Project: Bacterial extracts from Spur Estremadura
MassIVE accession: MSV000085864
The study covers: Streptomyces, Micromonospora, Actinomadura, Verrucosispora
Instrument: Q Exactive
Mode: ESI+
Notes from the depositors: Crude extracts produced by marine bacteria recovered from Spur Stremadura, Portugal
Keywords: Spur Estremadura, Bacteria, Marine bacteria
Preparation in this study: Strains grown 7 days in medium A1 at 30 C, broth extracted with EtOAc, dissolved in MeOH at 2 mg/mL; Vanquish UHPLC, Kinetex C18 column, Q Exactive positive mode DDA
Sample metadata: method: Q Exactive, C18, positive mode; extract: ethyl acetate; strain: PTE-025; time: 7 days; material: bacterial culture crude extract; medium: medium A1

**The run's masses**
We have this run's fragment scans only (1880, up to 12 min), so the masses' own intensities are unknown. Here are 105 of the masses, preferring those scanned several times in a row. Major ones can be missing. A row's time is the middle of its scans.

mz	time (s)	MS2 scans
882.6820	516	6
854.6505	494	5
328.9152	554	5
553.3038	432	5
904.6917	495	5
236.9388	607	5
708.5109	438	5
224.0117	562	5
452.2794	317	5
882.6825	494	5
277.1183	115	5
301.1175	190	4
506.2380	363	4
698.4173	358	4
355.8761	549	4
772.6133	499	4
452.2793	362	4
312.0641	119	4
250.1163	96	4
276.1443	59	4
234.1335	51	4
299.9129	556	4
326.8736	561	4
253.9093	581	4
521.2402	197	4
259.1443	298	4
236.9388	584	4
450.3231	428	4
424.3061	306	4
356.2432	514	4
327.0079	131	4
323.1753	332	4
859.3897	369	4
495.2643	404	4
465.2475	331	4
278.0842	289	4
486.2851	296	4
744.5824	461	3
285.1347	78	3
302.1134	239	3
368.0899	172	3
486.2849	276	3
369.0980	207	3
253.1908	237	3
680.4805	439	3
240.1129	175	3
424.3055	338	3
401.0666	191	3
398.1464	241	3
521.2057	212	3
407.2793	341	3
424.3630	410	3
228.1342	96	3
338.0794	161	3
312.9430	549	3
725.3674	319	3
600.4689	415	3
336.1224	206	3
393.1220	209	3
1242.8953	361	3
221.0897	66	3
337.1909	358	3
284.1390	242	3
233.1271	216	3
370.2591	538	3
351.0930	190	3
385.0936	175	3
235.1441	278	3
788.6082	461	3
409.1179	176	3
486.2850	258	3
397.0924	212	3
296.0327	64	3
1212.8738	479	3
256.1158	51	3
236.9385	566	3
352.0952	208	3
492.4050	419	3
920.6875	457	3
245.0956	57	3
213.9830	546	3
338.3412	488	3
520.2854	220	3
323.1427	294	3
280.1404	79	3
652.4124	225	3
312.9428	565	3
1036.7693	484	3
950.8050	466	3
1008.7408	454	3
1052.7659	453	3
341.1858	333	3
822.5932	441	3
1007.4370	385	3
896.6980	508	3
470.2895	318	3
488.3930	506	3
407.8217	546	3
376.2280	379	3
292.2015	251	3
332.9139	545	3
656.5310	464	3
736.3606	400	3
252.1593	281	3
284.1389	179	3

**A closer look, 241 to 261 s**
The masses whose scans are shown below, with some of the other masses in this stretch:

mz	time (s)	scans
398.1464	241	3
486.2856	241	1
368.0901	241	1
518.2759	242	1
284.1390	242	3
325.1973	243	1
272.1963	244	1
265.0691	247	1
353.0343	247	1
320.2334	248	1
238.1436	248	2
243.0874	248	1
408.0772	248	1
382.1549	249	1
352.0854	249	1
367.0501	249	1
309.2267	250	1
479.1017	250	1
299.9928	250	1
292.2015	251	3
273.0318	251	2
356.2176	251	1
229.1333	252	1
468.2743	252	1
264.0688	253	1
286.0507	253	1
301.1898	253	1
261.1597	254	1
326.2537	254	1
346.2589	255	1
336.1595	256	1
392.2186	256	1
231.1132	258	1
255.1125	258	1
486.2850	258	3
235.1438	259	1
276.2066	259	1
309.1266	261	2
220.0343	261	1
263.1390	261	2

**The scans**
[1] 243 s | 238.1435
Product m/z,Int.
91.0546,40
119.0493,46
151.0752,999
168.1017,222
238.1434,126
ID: Likely formula C13H19NO3 ([M+H]+, ion C13H20NO3+). (p = 0.97).
Annotated peaks: 238.1434: precursor; 168.1017: C9H14NO2+ loss of C4H6O; 151.0752: C9H11O2+ loss of C4H9NO; 119.0493: C8H7O+
Candidates for C13H19NO3 [M+H]+, with the chance of each: CCCC(=O)NCCc1ccc(O)c(OC)c1 (in silico), p=14%; COc1cc(CCNC(=O)C(C)C)ccc1O (in silico), p=5%; other, p=81%

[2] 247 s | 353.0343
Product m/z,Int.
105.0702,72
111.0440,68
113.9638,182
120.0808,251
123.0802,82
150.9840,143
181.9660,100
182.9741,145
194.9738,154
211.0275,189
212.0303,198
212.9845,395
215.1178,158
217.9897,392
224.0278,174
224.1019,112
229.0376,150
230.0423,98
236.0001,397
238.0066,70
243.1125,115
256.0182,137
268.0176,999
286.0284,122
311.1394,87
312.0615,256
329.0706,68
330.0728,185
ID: Low-mass fragments fit 120.0808 C8H10N+, 105.0702 C8H9+. Often a marker: 120.0808 (phenylalanine immonium); isomers are possible.

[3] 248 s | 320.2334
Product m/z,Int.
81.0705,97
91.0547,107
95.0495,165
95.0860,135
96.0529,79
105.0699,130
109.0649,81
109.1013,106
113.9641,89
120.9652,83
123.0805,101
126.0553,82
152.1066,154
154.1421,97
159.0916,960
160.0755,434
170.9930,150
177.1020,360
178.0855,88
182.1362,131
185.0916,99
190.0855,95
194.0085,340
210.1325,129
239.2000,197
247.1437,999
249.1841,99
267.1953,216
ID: Low-mass fragments fit 159.0916 C10H11N2+, 126.0553 C6H8NO2+, 109.1013 C8H13+, 105.0699 C8H9+, 95.0860 C7H11+, 95.0495 C6H7O+, 91.0547 C7H7+, 81.0705 C6H9+. Often a marker: 159.0916 (tryptophan immonium); isomers are possible. Tentative formulas, best first: C18H30N3O2+, score 0.30.

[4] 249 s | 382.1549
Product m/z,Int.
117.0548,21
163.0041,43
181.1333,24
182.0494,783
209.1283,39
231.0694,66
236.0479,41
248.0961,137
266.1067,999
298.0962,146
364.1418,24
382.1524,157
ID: Likely formula C16H23N5O4S ([M+H]+, ion C16H24N5O4S+). (p = 0.90). Likely class: Purine nucleosides.
Annotated peaks: 382.1524: precursor; 298.0962: C11H16N5O3S+ loss of C5H8O; 266.1067: C11H16N5OS+; 236.0479: C10H10N3O2S+
Candidates for C16H23N5O4S [M+H]+, with the chance of each: CSc1nc(NCC=C(C)CO)c2ncn(C3CC(O)C(CO)O3)c2n1 (in silico), p=20%; other, p=80%

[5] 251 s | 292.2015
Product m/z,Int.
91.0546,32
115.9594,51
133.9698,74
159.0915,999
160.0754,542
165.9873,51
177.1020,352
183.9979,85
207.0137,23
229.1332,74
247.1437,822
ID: Best ion formula, uncertain: C16H26N3O2+. (p = 0.51).
Annotated peaks: 247.1437: C14H19N2O2+ loss of C2H7N; 229.1332: C14H17N2O+; 177.1020: C10H13N2O+; 160.0754: C10H10NO+; 159.0915: C10H11N2+

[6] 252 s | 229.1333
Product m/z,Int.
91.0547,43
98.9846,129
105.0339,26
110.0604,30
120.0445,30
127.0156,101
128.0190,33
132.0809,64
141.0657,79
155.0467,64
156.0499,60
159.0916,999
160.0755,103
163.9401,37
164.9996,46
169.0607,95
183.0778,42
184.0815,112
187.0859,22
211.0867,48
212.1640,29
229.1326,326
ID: Likely formula C14H16N2O ([M+H]+, ion C14H17N2O+). (p = 0.87).
Annotated peaks: 229.1326: precursor; 160.0755: C10H10NO+ loss of C4H7N; 159.0916: C10H11N2+ loss of C4H6O; 132.0809: C9H10N+ loss of C5H7NO; 91.0547: C7H7+

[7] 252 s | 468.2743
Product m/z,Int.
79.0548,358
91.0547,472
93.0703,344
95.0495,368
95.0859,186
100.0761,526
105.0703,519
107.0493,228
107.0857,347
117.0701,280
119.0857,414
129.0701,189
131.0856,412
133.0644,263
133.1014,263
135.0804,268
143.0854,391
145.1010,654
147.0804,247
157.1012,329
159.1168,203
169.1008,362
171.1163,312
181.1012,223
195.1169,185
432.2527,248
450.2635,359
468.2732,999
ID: The ion is C28H38NO5+. (p = 0.99).
Annotated peaks: 468.2732: precursor; 450.2635: C28H36NO4+ loss of H2O; 432.2527: C28H34NO3+ loss of 2 H2O; 195.1169: C15H15+; 181.1012: C14H13+; 171.1163: C13H15+; 169.1008: C13H13+; 159.1168: C12H15+; 157.1012: C12H13+; 147.0804: C10H11O+; 145.1010: C11H13+; 143.0854: C11H11+; 135.0804: C9H11O+; 133.1014: C10H13+; 133.0644: C9H9O+; 131.0856: C10H11+; 129.0701: C10H9+; 119.0857: C9H11+; 117.0701: C9H9+; 107.0857: C8H11+; 107.0493: C7H7O+; 105.0703: C8H9+; 100.0761: C5H10NO+; 95.0859: C7H11+; 95.0495: C6H7O+; 93.0703: C7H9+; 91.0547: C7H7+; 79.0548: C6H7+
Candidates for C28H39NO6 [M+H-H2O]+, with the chance of each: Dracolactam B, CC1=CC=CC2OC(CC2O)C(O)C(O)C(C)C=CC=CC=CC(=O)NC(C)CC(O)C=CC=C1, p=10%; other, p=90%

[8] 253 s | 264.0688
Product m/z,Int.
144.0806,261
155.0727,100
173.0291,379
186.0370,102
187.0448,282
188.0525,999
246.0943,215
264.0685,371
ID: Best ion formula, uncertain: C13H14NO3S+. (p = 0.76).
Annotated peaks: 264.0685: precursor; 188.0525: C11H10NS+ loss of C2H4O3; 187.0448: C11H9NS+•; 186.0370: C11H8NS+ loss of C2H6O3; 173.0291: C10H7NS+•; 155.0727: C11H9N+•; 144.0806: C10H10N+

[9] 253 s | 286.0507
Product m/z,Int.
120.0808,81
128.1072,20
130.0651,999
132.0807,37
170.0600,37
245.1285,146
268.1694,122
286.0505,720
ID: Best ion formula, uncertain: C13H13NNaO3S+. This ion alone may not settle the call. (p = 0.74).
Annotated peaks: 286.0505: precursor; 130.0651: C9H8N+; 120.0808: C8H10N+

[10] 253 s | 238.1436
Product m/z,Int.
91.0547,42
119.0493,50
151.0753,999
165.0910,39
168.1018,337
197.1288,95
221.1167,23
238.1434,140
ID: Likely formula C13H19NO3 ([M+H]+, ion C13H20NO3+). (p = 0.97).
Annotated peaks: 238.1434: precursor; 168.1018: C9H14NO2+ loss of C4H6O; 151.0753: C9H11O2+ loss of C4H9NO; 119.0493: C8H7O+; 91.0547: C7H7+
Candidates for C13H19NO3 [M+H]+, with the chance of each: CCCC(=O)NCCc1ccc(O)c(OC)c1 (in silico), p=14%; COc1cc(CCNC(=O)C(C)C)ccc1O (in silico), p=5%; other, p=81%

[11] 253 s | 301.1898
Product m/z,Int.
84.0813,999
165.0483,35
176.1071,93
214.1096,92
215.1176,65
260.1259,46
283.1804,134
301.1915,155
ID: The ion is C18H25N2O2+. (p = 0.97).
Annotated peaks: 301.1915: precursor; 283.1804: C18H23N2O+ loss of H2O; 215.1176: C13H15N2O+ loss of C5H10O; 176.1071: C11H14NO+; 84.0813: C5H10N+

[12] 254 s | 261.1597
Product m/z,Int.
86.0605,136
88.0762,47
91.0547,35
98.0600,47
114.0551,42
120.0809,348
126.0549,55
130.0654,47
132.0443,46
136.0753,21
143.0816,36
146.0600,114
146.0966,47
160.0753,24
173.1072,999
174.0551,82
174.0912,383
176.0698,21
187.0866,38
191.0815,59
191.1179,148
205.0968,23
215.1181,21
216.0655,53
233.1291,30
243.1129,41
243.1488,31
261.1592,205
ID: The ion is C15H21N2O2+. (p = 1.00).
Annotated peaks: 261.1592: precursor; 191.1179: C11H15N2O+ loss of C4H6O; 191.0815: C10H11N2O2+ loss of C5H10; 174.0912: C11H12NO+ loss of C4H9NO; 174.0551: C10H8NO2+ loss of C5H13N; 173.1072: C11H13N2+ loss of C4H8O2; 146.0966: C10H12N+; 146.0600: C9H8NO+; 132.0443: C8H6NO+; 130.0654: C9H8N+; 126.0549: C6H8NO2+; 120.0809: C8H10N+; 114.0551: C5H8NO2+; 98.0600: C5H8NO+; 88.0762: C4H10NO+; 86.0605: C4H8NO+

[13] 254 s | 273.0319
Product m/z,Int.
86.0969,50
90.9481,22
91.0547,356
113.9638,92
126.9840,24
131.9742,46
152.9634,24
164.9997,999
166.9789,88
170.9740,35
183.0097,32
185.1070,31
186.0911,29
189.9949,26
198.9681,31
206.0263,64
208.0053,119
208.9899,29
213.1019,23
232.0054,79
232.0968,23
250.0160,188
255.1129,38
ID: Probably not a sample metabolite as such: iron adduct ion, FeC12H13N2O2+. (p = 0.80)

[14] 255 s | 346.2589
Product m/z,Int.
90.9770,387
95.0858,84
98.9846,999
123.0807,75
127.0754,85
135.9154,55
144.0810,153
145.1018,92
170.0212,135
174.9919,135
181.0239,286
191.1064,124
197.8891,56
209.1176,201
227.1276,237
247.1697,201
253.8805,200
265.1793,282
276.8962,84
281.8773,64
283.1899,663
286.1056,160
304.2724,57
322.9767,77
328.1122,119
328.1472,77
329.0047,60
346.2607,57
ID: Low-mass fragments fit 145.1018 C11H13+, 144.0810 C10H10N+, 95.0858 C7H11+.

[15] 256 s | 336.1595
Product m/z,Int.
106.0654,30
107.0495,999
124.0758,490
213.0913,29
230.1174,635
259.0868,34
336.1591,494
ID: Likely formula C21H21NO3 ([M+H]+, ion C21H22NO3+). (p = 1.00).
Annotated peaks: 336.1591: precursor; 230.1174: C14H16NO2+; 124.0758: C7H10NO+; 107.0495: C7H7O+
Candidates for C21H21NO3 [M+H]+, with the chance of each: 2-[[bis[(2-hydroxyphenyl)methyl]amino]methyl]phenol, Oc1ccccc1CN(Cc1ccccc1O)Cc1ccccc1O, p=47%; other, p=53%

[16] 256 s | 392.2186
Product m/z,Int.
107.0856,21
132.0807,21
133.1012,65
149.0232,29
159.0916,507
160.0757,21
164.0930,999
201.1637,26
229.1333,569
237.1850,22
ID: Low-mass fragments fit 159.0916 C10H11N2+, 133.1012 C10H13+. Often a marker: 159.0916 (tryptophan immonium); isomers are possible.

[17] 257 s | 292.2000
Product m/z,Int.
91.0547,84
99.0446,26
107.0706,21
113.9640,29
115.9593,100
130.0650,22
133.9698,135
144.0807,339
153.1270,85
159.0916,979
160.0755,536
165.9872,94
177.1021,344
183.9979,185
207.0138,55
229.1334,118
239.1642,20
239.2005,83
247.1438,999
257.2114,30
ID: Best ion formula, uncertain: C16H26N3O2+. (p = 0.51).
Annotated peaks: 247.1438: C14H19N2O2+ loss of C2H7N; 229.1334: C14H17N2O+; 177.1021: C10H13N2O+; 160.0755: C10H10NO+; 159.0916: C10H11N2+; 153.1270: C10H17O+; 144.0807: C10H10N+; 91.0547: C7H7+

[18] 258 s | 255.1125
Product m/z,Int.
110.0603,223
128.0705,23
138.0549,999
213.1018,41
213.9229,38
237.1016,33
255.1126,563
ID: Best ion formula, uncertain: C15H15N2O2+. The call may need more than this one scan. (p = 0.65).
Annotated peaks: 255.1126: precursor; 213.1018: C13H13N2O+ loss of C2H2O; 138.0549: C7H8NO2+; 110.0603: C6H8NO+

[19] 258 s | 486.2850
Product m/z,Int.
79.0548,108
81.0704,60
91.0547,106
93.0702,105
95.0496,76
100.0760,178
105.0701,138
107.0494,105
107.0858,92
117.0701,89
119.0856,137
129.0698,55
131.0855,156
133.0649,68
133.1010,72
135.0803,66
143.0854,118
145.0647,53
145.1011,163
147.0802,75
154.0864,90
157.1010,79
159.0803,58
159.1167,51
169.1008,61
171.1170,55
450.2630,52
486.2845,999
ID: Likely formula C28H39NO6 ([M+H]+, ion C28H40NO6+). (p = 0.80).
Annotated peaks: 486.2845: precursor; 450.2630: C28H36NO4+ loss of 2 H2O; 171.1170: C13H15+; 169.1008: C13H13+; 159.1167: C12H15+; 159.0803: C11H11O+; 157.1010: C12H13+; 154.0864: C8H12NO2+; 147.0802: C10H11O+; 145.1011: C11H13+; 145.0647: C10H9O+; 143.0854: C11H11+; 135.0803: C9H11O+; 133.1010: C10H13+; 133.0649: C9H9O+; 131.0855: C10H11+; 129.0698: C10H9+; 119.0856: C9H11+; 117.0701: C9H9+; 107.0858: C8H11+; 107.0494: C7H7O+; 105.0701: C8H9+; 100.0760: C5H10NO+; 95.0496: C6H7O+; 93.0702: C7H9+; 91.0547: C7H7+; 81.0704: C6H9+; 79.0548: C6H7+

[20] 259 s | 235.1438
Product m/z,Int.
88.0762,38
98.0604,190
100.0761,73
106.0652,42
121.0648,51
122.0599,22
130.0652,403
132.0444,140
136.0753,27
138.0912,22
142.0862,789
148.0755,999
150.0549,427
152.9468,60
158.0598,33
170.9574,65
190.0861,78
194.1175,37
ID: Likely formula C13H18N2O2 ([M+H]+, ion C13H19N2O2+). (p = 0.84).
Annotated peaks: 190.0861: C11H12NO2+ loss of C2H7N; 150.0549: C8H8NO2+ loss of C5H11N; 148.0755: C9H10NO+ loss of C4H9NO; 142.0862: C7H12NO2+ loss of C6H7N; 132.0444: C8H6NO+; 130.0652: C9H8N+; 121.0648: C8H9O+; 106.0652: C7H8N+; 100.0761: C5H10NO+; 98.0604: C5H8NO+

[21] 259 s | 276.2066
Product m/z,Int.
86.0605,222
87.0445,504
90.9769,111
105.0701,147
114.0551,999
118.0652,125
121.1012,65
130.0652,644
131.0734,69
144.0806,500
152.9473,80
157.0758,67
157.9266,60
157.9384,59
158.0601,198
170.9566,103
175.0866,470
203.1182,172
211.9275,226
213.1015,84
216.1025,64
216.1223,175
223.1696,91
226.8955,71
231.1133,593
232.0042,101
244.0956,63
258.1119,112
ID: Low-mass fragments fit 144.0806 C10H10N+, 130.0652 C9H8N+, 121.1012 C9H13+, 118.0652 C8H8N+, 105.0701 C8H9+, 86.0605 C4H8NO+. Often a marker: 130.0652 (indole methylene); isomers are possible.

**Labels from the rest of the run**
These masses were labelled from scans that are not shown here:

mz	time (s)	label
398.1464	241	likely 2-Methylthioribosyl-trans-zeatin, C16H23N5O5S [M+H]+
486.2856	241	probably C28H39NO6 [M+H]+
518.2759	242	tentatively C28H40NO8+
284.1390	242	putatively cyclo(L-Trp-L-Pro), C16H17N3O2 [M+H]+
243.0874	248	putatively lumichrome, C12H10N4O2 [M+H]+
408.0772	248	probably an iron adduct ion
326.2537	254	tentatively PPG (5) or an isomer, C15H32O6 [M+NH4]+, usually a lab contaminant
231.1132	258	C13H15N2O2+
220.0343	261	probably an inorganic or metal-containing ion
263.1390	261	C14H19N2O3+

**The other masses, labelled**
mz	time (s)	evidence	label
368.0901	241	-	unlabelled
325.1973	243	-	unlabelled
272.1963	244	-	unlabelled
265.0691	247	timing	probably [M+Na]+ of the molecule that gives 243.0874 (putatively lumichrome)
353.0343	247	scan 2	unlabelled
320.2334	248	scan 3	unlabelled
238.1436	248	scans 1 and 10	probably C13H19NO3 [M+H]+
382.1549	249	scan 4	probably C16H23N5O4S [M+H]+
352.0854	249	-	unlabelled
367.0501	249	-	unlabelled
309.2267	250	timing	probably [M+H]+ of the molecule that gives 326.2537 (tentatively PPG (5) or an isomer), usually a lab contaminant
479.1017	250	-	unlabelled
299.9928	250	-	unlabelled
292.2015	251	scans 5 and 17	tentatively C16H26N3O2+
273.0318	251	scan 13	probably an iron adduct ion
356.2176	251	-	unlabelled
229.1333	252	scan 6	probably C14H16N2O [M+H]+
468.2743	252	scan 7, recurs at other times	C28H38NO5+ (perhaps background, or a peak's tail)
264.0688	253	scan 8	tentatively C13H14NO3S+
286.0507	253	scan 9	tentatively C13H13NNaO3S+
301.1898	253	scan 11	C18H25N2O2+
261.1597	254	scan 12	C15H21N2O2+
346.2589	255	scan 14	unlabelled
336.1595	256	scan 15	probably C21H21NO3 [M+H]+
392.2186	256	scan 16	unlabelled
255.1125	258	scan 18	tentatively C15H15N2O2+
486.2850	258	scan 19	probably C28H39NO6 [M+H]+
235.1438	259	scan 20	probably C13H18N2O2 [M+H]+
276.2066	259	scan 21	unlabelled
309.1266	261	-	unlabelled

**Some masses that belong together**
- At 248 s, 2 masses probably come from one molecule, putatively lumichrome (C12H10N4O2): 243.0874 [M+H]+ and 265.0691 [M+Na]+.
- At 254 s, 2 masses probably come from one molecule, tentatively PPG (5) or an isomer (C15H32O6), usually a lab contaminant: 326.2537 [M+NH4]+ and 309.2267 [M+H]+.